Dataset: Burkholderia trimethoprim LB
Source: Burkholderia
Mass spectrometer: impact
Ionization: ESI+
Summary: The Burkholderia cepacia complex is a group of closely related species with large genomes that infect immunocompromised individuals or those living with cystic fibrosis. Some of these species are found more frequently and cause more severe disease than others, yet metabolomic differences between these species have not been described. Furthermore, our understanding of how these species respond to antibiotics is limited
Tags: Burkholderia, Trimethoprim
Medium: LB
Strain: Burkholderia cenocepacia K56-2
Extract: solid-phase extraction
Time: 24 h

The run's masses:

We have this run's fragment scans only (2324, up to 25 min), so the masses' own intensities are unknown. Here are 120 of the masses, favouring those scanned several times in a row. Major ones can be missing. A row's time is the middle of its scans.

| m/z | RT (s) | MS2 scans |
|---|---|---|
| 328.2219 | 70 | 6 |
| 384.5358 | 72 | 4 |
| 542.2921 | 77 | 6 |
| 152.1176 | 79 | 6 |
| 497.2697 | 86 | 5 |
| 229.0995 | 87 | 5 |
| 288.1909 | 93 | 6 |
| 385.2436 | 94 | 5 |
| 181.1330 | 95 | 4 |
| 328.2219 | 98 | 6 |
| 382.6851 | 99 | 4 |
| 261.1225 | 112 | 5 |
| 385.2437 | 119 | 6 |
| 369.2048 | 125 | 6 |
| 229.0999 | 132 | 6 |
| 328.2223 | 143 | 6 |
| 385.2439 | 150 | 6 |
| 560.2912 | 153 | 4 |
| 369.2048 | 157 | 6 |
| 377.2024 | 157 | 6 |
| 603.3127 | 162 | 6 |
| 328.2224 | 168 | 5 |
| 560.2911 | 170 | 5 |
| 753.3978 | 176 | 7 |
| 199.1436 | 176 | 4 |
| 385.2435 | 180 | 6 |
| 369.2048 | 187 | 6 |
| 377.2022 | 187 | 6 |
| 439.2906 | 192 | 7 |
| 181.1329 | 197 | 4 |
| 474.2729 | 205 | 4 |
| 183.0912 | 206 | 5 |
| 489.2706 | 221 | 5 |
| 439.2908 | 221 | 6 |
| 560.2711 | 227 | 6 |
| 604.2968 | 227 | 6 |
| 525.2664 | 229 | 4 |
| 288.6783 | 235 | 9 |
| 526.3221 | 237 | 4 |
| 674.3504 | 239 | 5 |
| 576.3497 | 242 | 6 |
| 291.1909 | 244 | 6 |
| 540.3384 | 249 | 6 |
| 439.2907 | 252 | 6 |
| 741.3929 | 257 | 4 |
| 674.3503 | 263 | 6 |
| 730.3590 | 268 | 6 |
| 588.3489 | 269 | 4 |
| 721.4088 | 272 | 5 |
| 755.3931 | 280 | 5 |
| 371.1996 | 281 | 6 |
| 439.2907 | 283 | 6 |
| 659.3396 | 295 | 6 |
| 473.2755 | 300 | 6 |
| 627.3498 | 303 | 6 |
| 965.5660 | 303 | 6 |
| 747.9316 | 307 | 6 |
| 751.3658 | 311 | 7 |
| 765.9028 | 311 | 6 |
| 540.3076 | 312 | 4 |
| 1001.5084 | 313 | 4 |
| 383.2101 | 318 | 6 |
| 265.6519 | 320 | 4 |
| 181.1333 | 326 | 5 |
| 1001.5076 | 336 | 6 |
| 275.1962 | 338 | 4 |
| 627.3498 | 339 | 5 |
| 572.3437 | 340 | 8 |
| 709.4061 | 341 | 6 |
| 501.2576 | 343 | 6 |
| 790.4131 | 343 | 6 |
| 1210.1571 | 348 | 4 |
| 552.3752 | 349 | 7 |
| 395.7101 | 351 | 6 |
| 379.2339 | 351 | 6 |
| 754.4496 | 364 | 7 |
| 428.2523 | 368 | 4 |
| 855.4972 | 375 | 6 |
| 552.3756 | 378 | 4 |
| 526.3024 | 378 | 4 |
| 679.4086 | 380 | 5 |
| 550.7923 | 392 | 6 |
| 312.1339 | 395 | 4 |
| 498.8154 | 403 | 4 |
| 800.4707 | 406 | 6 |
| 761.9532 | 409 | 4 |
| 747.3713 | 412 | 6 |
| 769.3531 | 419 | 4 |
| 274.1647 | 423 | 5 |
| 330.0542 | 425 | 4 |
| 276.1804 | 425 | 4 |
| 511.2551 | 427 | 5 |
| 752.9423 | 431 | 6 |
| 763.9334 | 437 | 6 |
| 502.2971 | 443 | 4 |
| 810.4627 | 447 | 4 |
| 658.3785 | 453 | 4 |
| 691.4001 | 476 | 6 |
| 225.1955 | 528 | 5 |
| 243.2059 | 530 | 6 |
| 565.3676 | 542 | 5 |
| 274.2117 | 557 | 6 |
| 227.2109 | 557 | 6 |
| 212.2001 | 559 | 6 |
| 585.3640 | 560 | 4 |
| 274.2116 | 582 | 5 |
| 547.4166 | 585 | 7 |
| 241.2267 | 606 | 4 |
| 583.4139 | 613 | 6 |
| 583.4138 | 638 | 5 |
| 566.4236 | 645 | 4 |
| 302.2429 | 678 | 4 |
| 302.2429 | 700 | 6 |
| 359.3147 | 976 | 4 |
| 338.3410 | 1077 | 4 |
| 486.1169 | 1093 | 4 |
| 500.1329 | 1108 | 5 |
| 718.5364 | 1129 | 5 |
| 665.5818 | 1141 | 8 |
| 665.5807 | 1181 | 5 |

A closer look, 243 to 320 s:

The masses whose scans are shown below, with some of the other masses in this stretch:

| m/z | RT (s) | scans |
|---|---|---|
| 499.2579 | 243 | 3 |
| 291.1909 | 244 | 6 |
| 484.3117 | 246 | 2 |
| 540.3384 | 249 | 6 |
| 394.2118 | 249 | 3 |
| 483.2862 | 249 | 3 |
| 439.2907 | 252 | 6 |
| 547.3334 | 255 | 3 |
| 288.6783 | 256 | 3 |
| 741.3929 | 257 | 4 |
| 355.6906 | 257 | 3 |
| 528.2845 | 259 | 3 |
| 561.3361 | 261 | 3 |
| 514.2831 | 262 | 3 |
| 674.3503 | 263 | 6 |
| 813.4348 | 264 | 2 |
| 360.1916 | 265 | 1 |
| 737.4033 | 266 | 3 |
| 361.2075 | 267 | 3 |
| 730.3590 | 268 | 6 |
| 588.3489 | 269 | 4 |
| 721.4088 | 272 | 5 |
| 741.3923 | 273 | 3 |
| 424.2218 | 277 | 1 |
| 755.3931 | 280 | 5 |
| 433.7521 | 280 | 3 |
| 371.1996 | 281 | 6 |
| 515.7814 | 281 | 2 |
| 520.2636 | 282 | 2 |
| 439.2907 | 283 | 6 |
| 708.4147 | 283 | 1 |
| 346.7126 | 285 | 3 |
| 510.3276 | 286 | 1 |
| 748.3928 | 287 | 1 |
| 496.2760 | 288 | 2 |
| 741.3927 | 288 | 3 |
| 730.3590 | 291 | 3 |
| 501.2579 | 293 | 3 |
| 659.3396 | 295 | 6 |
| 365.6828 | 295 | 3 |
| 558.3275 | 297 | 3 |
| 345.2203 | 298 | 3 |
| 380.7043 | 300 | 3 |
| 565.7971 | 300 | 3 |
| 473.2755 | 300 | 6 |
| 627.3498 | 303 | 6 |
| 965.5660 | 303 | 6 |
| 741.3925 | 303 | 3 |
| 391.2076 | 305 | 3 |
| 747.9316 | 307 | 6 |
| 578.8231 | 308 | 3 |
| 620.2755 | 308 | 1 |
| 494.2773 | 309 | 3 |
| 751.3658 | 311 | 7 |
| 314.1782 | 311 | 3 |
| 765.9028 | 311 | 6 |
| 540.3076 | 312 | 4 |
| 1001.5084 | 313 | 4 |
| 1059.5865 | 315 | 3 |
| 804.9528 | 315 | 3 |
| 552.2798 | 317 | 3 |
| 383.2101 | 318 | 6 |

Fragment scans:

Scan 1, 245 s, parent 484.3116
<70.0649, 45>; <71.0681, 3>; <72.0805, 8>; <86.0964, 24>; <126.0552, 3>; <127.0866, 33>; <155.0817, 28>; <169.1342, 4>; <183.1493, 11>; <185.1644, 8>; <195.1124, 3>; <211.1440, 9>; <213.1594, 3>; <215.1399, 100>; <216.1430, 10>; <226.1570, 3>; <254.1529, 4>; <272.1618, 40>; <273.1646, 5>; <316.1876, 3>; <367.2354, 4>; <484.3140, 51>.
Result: Likely formula C23H41N5O6 ([M+H]+, ion C23H42N5O6+). Confidence 0.98. Likely class: Polypeptides.
Annotated peaks: 70.0649 = C4H8N+; 72.0805 = C4H10N+; 86.0964 = C5H12N+; 127.0866 = C6H11N2O+; 155.0817 = C7H11N2O2+; 169.1342 = C9H17N2O+; 183.1493 = C10H19N2O+; 185.1644 = C10H21N2O+; 211.1440 = C11H19N2O2+; 254.1529 = C17H20NO+; 484.3140 = C23H42N5O6+ (precursor)
Possible structures for C23H41N5O6 [M+H]+ (probability): CC(C)CC(NC(=O)C(N)C(C)C)C(=O)NCC(=O)N1CCCC1C(=O)NC(C(=O)O)C(C)C (0.47); CCC(C)C(NC(=O)C(N)C(C)C)C(=O)NCC(=O)N1CCCC1C(=O)NC(C(=O)O)C(C)C (in silico) (0.04); CCC(C)C(N)C(=O)NC(C(=O)NCC(=O)N1CCCC1C(=O)NC(C(=O)O)C(C)C)C(C)C (in silico) (0.04); other (0.45)

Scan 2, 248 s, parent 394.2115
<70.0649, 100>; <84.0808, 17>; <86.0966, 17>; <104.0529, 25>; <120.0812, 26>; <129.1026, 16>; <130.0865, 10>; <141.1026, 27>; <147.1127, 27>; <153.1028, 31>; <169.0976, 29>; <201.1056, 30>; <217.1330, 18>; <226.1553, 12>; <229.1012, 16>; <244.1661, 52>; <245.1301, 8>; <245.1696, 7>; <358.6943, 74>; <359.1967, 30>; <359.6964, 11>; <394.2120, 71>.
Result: Low-mass fragments fit 147.1127 C6H15N2O2+, 141.1026 C7H13N2O+, 130.0865 C6H12NO2+, 129.1026 C6H13N2O+, 120.0812 C8H10N+, 86.0966 C5H12N+, 84.0808 C5H10N+, 70.0649 C4H8N+. Commonly read as 120.0812 (phenylalanine immonium), 86.0966 (leucine or isoleucine immonium), 84.0808 (lysine or pipecolate immonium), though other structures fit.

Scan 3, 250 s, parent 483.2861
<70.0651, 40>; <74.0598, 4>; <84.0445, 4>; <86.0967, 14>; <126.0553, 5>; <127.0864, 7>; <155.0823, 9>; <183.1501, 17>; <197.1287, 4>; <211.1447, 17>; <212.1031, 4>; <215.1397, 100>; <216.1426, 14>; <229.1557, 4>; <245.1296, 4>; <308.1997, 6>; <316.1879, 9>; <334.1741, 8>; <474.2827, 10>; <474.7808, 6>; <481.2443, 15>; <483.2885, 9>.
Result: Low-mass fragments fit 127.0864 C6H11N2O+, 86.0967 C5H12N+, 70.0651 C4H8N+. Commonly read as 70.0651 (proline immonium), though other structures fit.

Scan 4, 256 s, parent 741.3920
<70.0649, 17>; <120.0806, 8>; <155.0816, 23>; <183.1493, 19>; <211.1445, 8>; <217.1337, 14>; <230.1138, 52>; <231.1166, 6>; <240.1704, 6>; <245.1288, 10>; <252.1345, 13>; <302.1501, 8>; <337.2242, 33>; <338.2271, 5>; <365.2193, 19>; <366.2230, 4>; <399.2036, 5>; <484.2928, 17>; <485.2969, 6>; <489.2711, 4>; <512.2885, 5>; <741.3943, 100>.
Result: Likely formula C36H52N8O9 ([M+H]+, ion C36H53N8O9+). Confidence 0.88.
Annotated peaks: 70.0649 = C4H8N+; 120.0806 = C8H10N+; 155.0816 = C7H11N2O2+; 183.1493 = C10H19N2O+; 211.1445 = C11H19N2O2+; 217.1337 = C13H17N2O+; 240.1704 = C12H22N3O2+; 245.1288 = C14H17N2O2+; 252.1345 = C12H18N3O3+; 302.1501 = C16H20N3O3+; 741.3943 = C36H53N8O9+ (precursor)
Possible structures for C36H52N8O9 [M+H]+ (probability): CCC(C)C(NC(=O)C1CCCN1C(=O)CNC(=O)C1CCCN1C(=O)C(N)Cc1ccccc1)C(=O)N1CCCC1C(=O)NC(CC(N)=O)C(=O)O (0.47); other (0.53)

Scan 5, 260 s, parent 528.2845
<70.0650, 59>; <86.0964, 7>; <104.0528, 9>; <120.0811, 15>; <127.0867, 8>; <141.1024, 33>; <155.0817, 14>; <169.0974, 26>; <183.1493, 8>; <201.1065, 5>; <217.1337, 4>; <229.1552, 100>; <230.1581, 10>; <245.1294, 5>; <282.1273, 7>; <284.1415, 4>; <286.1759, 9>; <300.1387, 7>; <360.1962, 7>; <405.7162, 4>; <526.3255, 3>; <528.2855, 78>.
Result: Likely formula C24H41N5O6S ([M+H]+, ion C24H42N5O6S+). Confidence 0.80.
Annotated peaks: 70.0650 = C4H8N+; 86.0964 = C5H12N+; 104.0528 = C4H10NS+; 120.0811 = C8H10N+; 127.0867 = C6H11N2O+; 141.1024 = C7H13N2O+; 155.0817 = C7H11N2O2+; 169.0974 = C8H13N2O2+; 183.1493 = C10H19N2O+; 229.1552 = C11H21N2O3+; 286.1759 = C13H24N3O4+; 528.2855 = C24H42N5O6S+ (precursor)

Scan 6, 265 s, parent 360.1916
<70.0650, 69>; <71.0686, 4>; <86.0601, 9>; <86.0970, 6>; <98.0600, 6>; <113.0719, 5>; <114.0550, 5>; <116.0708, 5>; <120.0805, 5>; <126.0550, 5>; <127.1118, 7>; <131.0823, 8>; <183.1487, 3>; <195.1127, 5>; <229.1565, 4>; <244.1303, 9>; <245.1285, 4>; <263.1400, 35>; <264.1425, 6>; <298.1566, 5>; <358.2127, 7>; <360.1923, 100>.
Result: Likely formula C19H25N3O4 ([M+H]+, ion C19H26N3O4+). Confidence 0.98.
Annotated peaks: 70.0650 = C4H8N+; 86.0601 = C4H8NO+; 86.0970 = C5H12N+; 98.0600 = C5H8NO+; 114.0550 = C5H8NO2+; 116.0708 = C5H10NO2+; 120.0805 = C8H10N+; 126.0550 = C6H8NO2+; 127.1118 = C8H15O+; 131.0823 = C5H11N2O2+; 183.1487 = C10H19N2O+; 195.1127 = C10H15N2O2+; 245.1285 = C14H17N2O2+; 360.1923 = C19H26N3O4+ (precursor)
Possible structures for C19H25N3O4 [M+H]+ (probability): Pro-Pro-Phe, O=C(O)C(Cc1ccccc1)NC(=O)C1CCCN1C(=O)C1CCCN1 (0.50); other (0.50)

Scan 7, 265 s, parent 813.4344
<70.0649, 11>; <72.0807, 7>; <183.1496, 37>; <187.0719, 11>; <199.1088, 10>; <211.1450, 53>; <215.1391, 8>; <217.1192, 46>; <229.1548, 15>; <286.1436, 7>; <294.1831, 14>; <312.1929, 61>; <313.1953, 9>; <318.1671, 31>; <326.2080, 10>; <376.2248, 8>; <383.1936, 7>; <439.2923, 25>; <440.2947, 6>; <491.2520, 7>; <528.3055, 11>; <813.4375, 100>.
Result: Tentative composition C36H61N8O13+. Confidence 0.63.
Annotated peaks: 70.0649 = C4H8N+; 72.0807 = C4H10N+; 183.1496 = C10H19N2O+; 215.1391 = C10H19N2O3+; 217.1192 = C10H13N6+; 229.1548 = C11H21N2O3+; 286.1436 = C17H20NO3+; 312.1929 = C16H22N7+; 318.1671 = C14H20N7O2+; 376.2248 = C21H26N7+; 383.1936 = C18H23N8O2+; 528.3055 = C29H42N3O6+; 813.4375 = C36H61N8O13+ (precursor)

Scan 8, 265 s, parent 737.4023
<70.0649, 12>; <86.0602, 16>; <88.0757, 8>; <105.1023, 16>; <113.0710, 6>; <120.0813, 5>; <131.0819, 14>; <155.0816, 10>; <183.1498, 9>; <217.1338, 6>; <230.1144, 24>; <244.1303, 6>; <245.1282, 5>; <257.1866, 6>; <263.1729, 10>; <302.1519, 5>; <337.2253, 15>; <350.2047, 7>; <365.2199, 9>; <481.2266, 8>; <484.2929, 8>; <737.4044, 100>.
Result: Low-mass fragments fit 155.0816 C7H11N2O2+, 113.0710 C5H9N2O+, 105.1023 C4H13N2O+, 88.0757 C4H10NO+, 86.0602 C4H8NO+, 70.0649 C4H8N+. Commonly read as 70.0649 (proline immonium), though other structures fit.

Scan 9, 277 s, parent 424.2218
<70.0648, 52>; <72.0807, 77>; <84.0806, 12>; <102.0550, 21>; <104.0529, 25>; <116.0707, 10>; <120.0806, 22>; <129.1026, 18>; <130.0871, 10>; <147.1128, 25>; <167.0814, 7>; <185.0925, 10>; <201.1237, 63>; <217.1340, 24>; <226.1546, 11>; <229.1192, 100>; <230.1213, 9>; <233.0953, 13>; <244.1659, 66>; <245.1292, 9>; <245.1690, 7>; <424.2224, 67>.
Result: Low-mass fragments fit 167.0814 C8H11N2O2+, 147.1128 C6H15N2O2+, 129.1026 C6H13N2O+, 120.0806 C8H10N+, 116.0707 C5H10NO2+, 102.0550 C4H8NO2+, 84.0806 C5H10N+, 72.0807 C4H10N+, 70.0648 C4H8N+. Commonly read as 120.0806 (phenylalanine immonium), 70.0648 (proline immonium), though other structures fit.

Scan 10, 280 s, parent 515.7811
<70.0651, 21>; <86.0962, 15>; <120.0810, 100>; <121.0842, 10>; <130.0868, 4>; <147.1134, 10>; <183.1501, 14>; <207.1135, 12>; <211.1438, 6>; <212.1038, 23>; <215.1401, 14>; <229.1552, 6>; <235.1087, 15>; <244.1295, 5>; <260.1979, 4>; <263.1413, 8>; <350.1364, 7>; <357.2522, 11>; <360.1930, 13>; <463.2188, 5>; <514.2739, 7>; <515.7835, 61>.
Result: Low-mass fragments fit 120.0810 C8H10N+, 86.0962 C5H12N+, 70.0651 C4H8N+. Commonly read as 120.0810 (phenylalanine immonium), 86.0962 (leucine or isoleucine immonium), 70.0651 (proline immonium), though other structures fit.

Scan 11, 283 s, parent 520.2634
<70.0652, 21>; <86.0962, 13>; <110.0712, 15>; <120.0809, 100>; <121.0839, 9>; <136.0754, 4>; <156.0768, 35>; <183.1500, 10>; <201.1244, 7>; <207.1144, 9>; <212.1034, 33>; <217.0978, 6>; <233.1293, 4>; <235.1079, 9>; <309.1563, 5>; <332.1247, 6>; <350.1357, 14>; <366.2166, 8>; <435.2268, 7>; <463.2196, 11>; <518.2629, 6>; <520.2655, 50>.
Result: Low-mass fragments fit 120.0809 C8H10N+, 110.0712 C5H8N3+, 86.0962 C5H12N+, 70.0652 C4H8N+. Commonly read as 120.0809 (phenylalanine immonium), 70.0652 (proline immonium), though other structures fit.

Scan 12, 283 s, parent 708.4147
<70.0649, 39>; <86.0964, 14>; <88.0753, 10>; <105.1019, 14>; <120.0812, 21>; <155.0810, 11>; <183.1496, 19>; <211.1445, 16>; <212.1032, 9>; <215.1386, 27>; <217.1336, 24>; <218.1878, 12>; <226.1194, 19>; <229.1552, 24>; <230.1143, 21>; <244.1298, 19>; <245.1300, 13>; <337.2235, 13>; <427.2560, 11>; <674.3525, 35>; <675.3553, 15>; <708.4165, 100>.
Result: Low-mass fragments fit 120.0812 C8H10N+, 105.1019 C4H13N2O+, 88.0753 C4H10NO+, 86.0964 C5H12N+, 70.0649 C4H8N+. Commonly read as 120.0812 (phenylalanine immonium), 86.0964 (leucine or isoleucine immonium), 70.0649 (proline immonium), though other structures fit.

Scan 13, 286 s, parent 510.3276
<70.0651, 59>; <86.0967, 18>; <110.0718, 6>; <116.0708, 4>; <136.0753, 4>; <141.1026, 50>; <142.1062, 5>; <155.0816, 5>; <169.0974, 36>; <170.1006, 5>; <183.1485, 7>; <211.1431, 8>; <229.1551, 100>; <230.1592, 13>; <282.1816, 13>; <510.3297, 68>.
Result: Likely formula C25H43N5O6 ([M+H]+, ion C25H44N5O6+). Confidence 0.99. Likely class: Polypeptides.
Annotated peaks: 70.0651 = C4H8N+; 86.0967 = C5H12N+; 110.0718 = C5H8N3+; 116.0708 = C5H10NO2+; 136.0753 = C8H10NO+; 141.1026 = C7H13N2O+; 155.0816 = C7H11N2O2+; 169.0974 = C8H13N2O2+; 183.1485 = C10H19N2O+; 211.1431 = C11H19N2O2+; 229.1551 = C11H21N2O3+; 282.1816 = C14H24N3O3+; 510.3297 = C25H44N5O6+ (precursor)

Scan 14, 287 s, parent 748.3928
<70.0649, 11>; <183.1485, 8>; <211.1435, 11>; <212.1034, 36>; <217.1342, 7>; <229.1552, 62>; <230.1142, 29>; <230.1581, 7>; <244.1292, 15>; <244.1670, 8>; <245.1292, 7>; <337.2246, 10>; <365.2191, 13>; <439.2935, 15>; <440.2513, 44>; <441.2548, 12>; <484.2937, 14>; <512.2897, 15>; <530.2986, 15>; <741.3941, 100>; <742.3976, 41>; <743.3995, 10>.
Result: Low-mass fragments fit 70.0649 C4H8N+.

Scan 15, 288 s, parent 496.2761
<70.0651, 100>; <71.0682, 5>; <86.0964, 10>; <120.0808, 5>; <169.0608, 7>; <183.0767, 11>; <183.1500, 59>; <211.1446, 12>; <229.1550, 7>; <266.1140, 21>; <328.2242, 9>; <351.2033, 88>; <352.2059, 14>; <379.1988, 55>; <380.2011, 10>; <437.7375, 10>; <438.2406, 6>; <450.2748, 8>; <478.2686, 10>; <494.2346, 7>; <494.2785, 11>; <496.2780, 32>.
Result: Likely formula C23H37N5O7 ([M+H]+, ion C23H38N5O7+). Confidence 0.90. Likely class: Polypeptides.
Annotated peaks: 70.0651 = C4H8N+; 86.0964 = C5H12N+; 120.0808 = C8H10N+; 169.0608 = C7H9N2O3+; 183.0767 = C8H11N2O3+; 211.1446 = C11H19N2O2+; 229.1550 = C11H21N2O3+; 266.1140 = C12H16N3O4+; 496.2780 = C23H38N5O7+ (precursor)
Possible structures for C23H37N5O7 [M+H]+ (probability): CCC(C)C(NC(=O)C1CCCN1C(=O)CNC(=O)C1CCC(=O)N1)C(=O)NC(C(=O)O)C(C)C (in silico) (0.08); CC(C)CC(NC(=O)C1CCCN1C(=O)CNC(=O)C1CCC(=O)N1)C(=O)NC(C(=O)O)C(C)C (in silico) (0.06); other (0.86)

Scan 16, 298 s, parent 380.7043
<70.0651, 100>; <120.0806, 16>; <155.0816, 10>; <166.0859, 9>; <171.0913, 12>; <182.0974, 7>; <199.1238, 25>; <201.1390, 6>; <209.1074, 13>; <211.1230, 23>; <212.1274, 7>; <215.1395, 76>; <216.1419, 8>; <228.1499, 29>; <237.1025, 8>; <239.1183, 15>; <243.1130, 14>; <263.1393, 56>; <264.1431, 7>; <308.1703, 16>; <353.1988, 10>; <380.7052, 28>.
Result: Low-mass fragments fit 171.0913 C11H11N2+, 155.0816 C7H11N2O2+, 120.0806 C8H10N+, 70.0651 C4H8N+. Commonly read as 120.0806 (phenylalanine immonium), 70.0651 (proline immonium), though other structures fit.

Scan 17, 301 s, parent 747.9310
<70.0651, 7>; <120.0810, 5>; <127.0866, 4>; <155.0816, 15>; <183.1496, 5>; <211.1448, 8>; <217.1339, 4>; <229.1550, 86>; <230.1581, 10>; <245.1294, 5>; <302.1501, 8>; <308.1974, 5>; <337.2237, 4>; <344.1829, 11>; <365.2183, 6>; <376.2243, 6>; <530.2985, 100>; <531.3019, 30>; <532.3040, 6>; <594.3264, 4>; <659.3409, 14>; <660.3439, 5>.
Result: Low-mass fragments fit 155.0816 C7H11N2O2+, 120.0810 C8H10N+, 70.0651 C4H8N+.

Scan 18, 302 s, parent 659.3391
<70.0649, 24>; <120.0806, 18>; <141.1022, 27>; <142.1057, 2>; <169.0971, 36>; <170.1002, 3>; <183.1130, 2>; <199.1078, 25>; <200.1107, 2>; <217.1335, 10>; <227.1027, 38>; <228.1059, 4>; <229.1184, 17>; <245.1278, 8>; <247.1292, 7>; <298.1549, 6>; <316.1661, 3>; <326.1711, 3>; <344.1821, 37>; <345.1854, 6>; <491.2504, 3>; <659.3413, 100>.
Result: Likely formula C32H46N6O9 ([M+H]+, ion C32H47N6O9+). Confidence 0.98. Likely class: Carboxylic acids and derivatives.
Annotated peaks: 70.0649 = C4H8N+; 120.0806 = C8H10N+; 141.1022 = C7H13N2O+; 169.0971 = C8H13N2O2+; 183.1130 = C9H15N2O2+; 199.1078 = C9H15N2O3+; 217.1335 = C13H17N2O+; 245.1278 = C14H17N2O2+; 298.1549 = C17H20N3O2+; 326.1711 = C15H24N3O5+; 491.2504 = C24H35N4O7+; 659.3413 = C32H47N6O9+ (precursor)
Possible structures for C32H46N6O9 [M+H]+ (probability): CC(N)C(=O)N1CCCC1C(=O)NC(Cc1ccccc1)C(=O)N1CCCC1C(=O)NC(CCC(=O)O)C(=O)NC(C(=O)O)C(C)C (in silico) (0.24); other (0.76)

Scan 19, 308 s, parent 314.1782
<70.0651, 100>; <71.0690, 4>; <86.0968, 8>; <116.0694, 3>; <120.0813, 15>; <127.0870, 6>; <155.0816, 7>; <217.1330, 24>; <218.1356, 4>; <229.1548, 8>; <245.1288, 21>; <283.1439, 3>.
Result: Low-mass fragments fit 120.0813 C8H10N+, 86.0968 C5H12N+, 70.0651 C4H8N+. Commonly read as 120.0813 (phenylalanine immonium), 70.0651 (proline immonium), though other structures fit. Formula candidates: C16H28NO3S+ 0.18.

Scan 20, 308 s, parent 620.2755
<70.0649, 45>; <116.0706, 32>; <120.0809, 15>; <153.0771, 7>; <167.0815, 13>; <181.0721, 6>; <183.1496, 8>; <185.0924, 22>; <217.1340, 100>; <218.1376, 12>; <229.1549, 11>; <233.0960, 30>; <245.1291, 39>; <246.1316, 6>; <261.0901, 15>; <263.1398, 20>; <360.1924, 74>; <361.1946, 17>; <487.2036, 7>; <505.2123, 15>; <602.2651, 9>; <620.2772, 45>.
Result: Likely formula C29H41N5O8S ([M+H]+, ion C29H42N5O8S+). Confidence 0.99. Likely class: Polypeptides.
Annotated peaks: 70.0649 = C4H8N+; 116.0706 = C5H10NO2+; 120.0809 = C8H10N+; 153.0771 = C6H9N4O+; 167.0815 = C8H11N2O2+; 181.0721 = C7H9N4O2+; 183.1496 = C10H19N2O+; 185.0924 = C8H13N2O3+; 217.1340 = C13H17N2O+; 229.1549 = C11H21N2O3+; 245.1291 = C14H17N2O2+; 602.2651 = C29H40N5O7S+ loss of H2O; 620.2772 = C29H42N5O8S+ (precursor)
Possible structures for C29H41N5O8S [M+H]+ (probability): CSCCC(NC(=O)C(N)CCC(=O)O)C(=O)N1CCCC1C(=O)NC(Cc1ccccc1)C(=O)N1CCCC1C(=O)O (in silico) (0.22); other (0.78)

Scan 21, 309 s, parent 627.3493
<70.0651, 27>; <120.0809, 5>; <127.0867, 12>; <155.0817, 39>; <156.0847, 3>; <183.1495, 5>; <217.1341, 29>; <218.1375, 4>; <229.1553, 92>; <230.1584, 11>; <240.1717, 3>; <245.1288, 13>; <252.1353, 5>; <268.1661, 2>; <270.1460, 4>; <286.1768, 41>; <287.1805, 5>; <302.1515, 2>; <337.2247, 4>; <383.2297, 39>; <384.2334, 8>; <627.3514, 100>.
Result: [M+H]+ of C32H46N6O7; probably Isoleucine, L-prolyl-phenylalanyl-prolylglycyl-prolyl-, CCC(C)C(NC(=O)C1CCCN1C(=O)CNC(=O)C1CCCN1C(=O)C(Cc1ccccc1)NC(=O)C1CCCN1)C(=O)O or a near isomer. Confidence 0.71. Likely class: Polypeptides.
Annotated peaks: 70.0651 = C4H8N+; 120.0809 = C8H10N+; 127.0867 = C6H11N2O+; 155.0817 = C7H11N2O2+; 183.1495 = C10H19N2O+; 217.1341 = C13H17N2O+; 229.1553 = C11H21N2O3+; 245.1288 = C14H17N2O2+; 627.3514 = C32H47N6O7+ (precursor)

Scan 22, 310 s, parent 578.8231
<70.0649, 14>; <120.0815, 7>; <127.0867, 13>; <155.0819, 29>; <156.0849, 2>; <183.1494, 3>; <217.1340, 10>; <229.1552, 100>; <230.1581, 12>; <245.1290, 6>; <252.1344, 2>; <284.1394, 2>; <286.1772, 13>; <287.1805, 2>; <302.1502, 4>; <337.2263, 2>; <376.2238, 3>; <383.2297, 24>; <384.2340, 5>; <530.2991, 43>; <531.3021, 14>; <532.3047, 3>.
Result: Low-mass fragments fit 127.0867 C6H11N2O+, 70.0649 C4H8N+.

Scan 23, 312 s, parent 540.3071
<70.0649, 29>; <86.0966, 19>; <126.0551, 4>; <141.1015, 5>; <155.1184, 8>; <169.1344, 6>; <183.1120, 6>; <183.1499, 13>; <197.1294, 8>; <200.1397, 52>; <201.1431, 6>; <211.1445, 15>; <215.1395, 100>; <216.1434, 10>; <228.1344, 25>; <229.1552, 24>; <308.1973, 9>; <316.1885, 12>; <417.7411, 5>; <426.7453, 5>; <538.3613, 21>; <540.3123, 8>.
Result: Low-mass fragments fit 86.0966 C5H12N+, 70.0649 C4H8N+. Commonly read as 86.0966 (leucine or isoleucine immonium), 70.0649 (proline immonium), though other structures fit.

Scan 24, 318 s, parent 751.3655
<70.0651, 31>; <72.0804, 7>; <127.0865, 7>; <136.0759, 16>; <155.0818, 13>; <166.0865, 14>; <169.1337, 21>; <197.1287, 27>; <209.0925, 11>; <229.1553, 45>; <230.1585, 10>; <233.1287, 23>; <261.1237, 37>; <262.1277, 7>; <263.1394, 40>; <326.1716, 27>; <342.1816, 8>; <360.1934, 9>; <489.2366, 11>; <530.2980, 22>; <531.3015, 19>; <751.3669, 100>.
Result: Tentatively CC(C)C(NC(=O)C1CCCN1C(=O)C(N)Cc1ccc(O)cc1)C(=O)NC(CCC(=O)O)C(=O)N1CCCC1C(=O)NC(Cc1ccccc1)C(=O)O or a related isomer (C38H50N6O10, [M+H]+). Confidence 0.51.
Annotated peaks: 70.0651 = C4H8N+; 72.0804 = C4H10N+; 127.0865 = C6H11N2O+; 136.0759 = C8H10NO+; 155.0818 = C7H11N2O2+; 166.0865 = C9H12NO2+; 169.1337 = C9H17N2O+; 197.1287 = C10H17N2O2+; 209.0925 = C10H13N2O3+; 229.1553 = C11H21N2O3+; 233.1287 = C13H17N2O2+; 261.1237 = C14H17N2O3+; 263.1394 = C14H19N2O3+; 342.1816 = C19H24N3O3+; 489.2366 = C29H33N2O5+; 751.3669 = C38H51N6O10+ (precursor)

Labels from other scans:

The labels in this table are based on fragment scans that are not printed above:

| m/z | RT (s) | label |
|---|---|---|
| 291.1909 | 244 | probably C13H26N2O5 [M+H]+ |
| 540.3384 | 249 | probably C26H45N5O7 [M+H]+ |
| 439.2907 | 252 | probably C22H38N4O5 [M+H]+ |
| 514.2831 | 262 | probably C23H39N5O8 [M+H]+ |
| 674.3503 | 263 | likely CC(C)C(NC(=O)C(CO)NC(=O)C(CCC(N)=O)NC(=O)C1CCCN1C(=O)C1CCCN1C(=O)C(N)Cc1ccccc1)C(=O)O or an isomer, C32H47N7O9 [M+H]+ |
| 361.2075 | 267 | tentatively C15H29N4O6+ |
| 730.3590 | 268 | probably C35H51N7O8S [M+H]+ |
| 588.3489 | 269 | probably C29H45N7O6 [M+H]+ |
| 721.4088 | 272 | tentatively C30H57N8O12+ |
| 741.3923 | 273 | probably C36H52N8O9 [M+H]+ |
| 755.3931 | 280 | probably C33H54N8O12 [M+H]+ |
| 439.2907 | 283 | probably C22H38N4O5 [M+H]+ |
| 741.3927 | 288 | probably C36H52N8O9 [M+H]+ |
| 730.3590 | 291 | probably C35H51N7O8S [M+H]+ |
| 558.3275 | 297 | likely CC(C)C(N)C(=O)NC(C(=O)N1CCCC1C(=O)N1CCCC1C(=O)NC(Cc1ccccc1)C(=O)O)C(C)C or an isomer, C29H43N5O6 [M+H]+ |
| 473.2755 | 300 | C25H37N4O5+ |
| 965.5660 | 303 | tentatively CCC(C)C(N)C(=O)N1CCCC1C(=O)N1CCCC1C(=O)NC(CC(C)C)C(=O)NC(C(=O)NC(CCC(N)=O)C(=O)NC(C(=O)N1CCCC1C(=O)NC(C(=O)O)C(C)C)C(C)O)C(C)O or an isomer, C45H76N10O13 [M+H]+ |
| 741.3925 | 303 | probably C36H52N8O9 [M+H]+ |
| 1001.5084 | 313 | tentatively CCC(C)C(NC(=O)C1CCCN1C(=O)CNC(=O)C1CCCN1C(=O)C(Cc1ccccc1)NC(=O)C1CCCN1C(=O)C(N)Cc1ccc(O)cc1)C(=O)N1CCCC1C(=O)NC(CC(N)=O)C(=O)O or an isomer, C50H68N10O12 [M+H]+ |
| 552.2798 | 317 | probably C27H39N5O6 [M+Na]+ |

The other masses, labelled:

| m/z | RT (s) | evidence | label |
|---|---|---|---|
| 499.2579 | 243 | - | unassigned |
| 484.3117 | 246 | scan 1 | probably C23H41N5O6 [M+H]+ |
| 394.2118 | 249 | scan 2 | unassigned |
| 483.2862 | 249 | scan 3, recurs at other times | unassigned (perhaps background, or a peak's tail) |
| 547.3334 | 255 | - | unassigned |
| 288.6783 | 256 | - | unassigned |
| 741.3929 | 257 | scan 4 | probably C36H52N8O9 [M+H]+ |
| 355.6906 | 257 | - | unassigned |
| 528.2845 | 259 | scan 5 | probably C24H41N5O6S [M+H]+ |
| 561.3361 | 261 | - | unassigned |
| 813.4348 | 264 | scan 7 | tentatively C36H61N8O13+ |
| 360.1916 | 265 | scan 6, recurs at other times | probably C19H25N3O4 [M+H]+ (perhaps background, or a peak's tail) |
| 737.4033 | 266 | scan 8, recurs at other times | unassigned (perhaps background, or a peak's tail) |
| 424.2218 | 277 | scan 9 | unassigned |
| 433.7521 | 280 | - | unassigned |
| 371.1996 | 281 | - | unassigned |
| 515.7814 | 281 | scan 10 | unassigned |
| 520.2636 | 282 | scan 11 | unassigned |
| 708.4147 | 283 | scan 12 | unassigned |
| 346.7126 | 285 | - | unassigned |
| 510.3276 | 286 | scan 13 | probably C25H43N5O6 [M+H]+ |
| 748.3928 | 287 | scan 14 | unassigned |
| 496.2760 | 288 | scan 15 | probably C23H37N5O7 [M+H]+ |
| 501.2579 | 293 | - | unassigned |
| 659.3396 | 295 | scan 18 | probably C32H46N6O9 [M+H]+ |
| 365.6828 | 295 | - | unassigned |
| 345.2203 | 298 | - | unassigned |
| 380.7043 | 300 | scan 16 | unassigned |
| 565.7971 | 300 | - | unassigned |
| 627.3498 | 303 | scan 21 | likely Isoleucine, L-prolyl-phenylalanyl-prolylglycyl-prolyl- or an isomer, C32H46N6O7 [M+H]+ |
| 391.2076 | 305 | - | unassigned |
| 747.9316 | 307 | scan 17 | unassigned |
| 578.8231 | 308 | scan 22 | unassigned |
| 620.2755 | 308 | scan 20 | probably C29H41N5O8S [M+H]+ |
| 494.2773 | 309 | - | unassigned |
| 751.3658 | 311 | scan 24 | tentatively CC(C)C(NC(=O)C1CCCN1C(=O)C(N)Cc1ccc(O)cc1)C(=O)NC(CCC(=O)O)C(=O)N1CCCC1C(=O)NC(Cc1ccccc1)C(=O)O or an isomer, C38H50N6O10 [M+H]+ |
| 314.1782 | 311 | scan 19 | unassigned |
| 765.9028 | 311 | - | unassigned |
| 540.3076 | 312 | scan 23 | unassigned |
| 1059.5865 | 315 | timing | probably [2M+H]+ of the molecule that gives 552.2798 (C27H39N5O6) |
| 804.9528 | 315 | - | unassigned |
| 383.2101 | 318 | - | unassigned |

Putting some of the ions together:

- At 317 s, 2 masses probably come from one molecule, C27H39N5O6: 552.2798 [M+Na]+ and 1059.5865 [2M+H]+.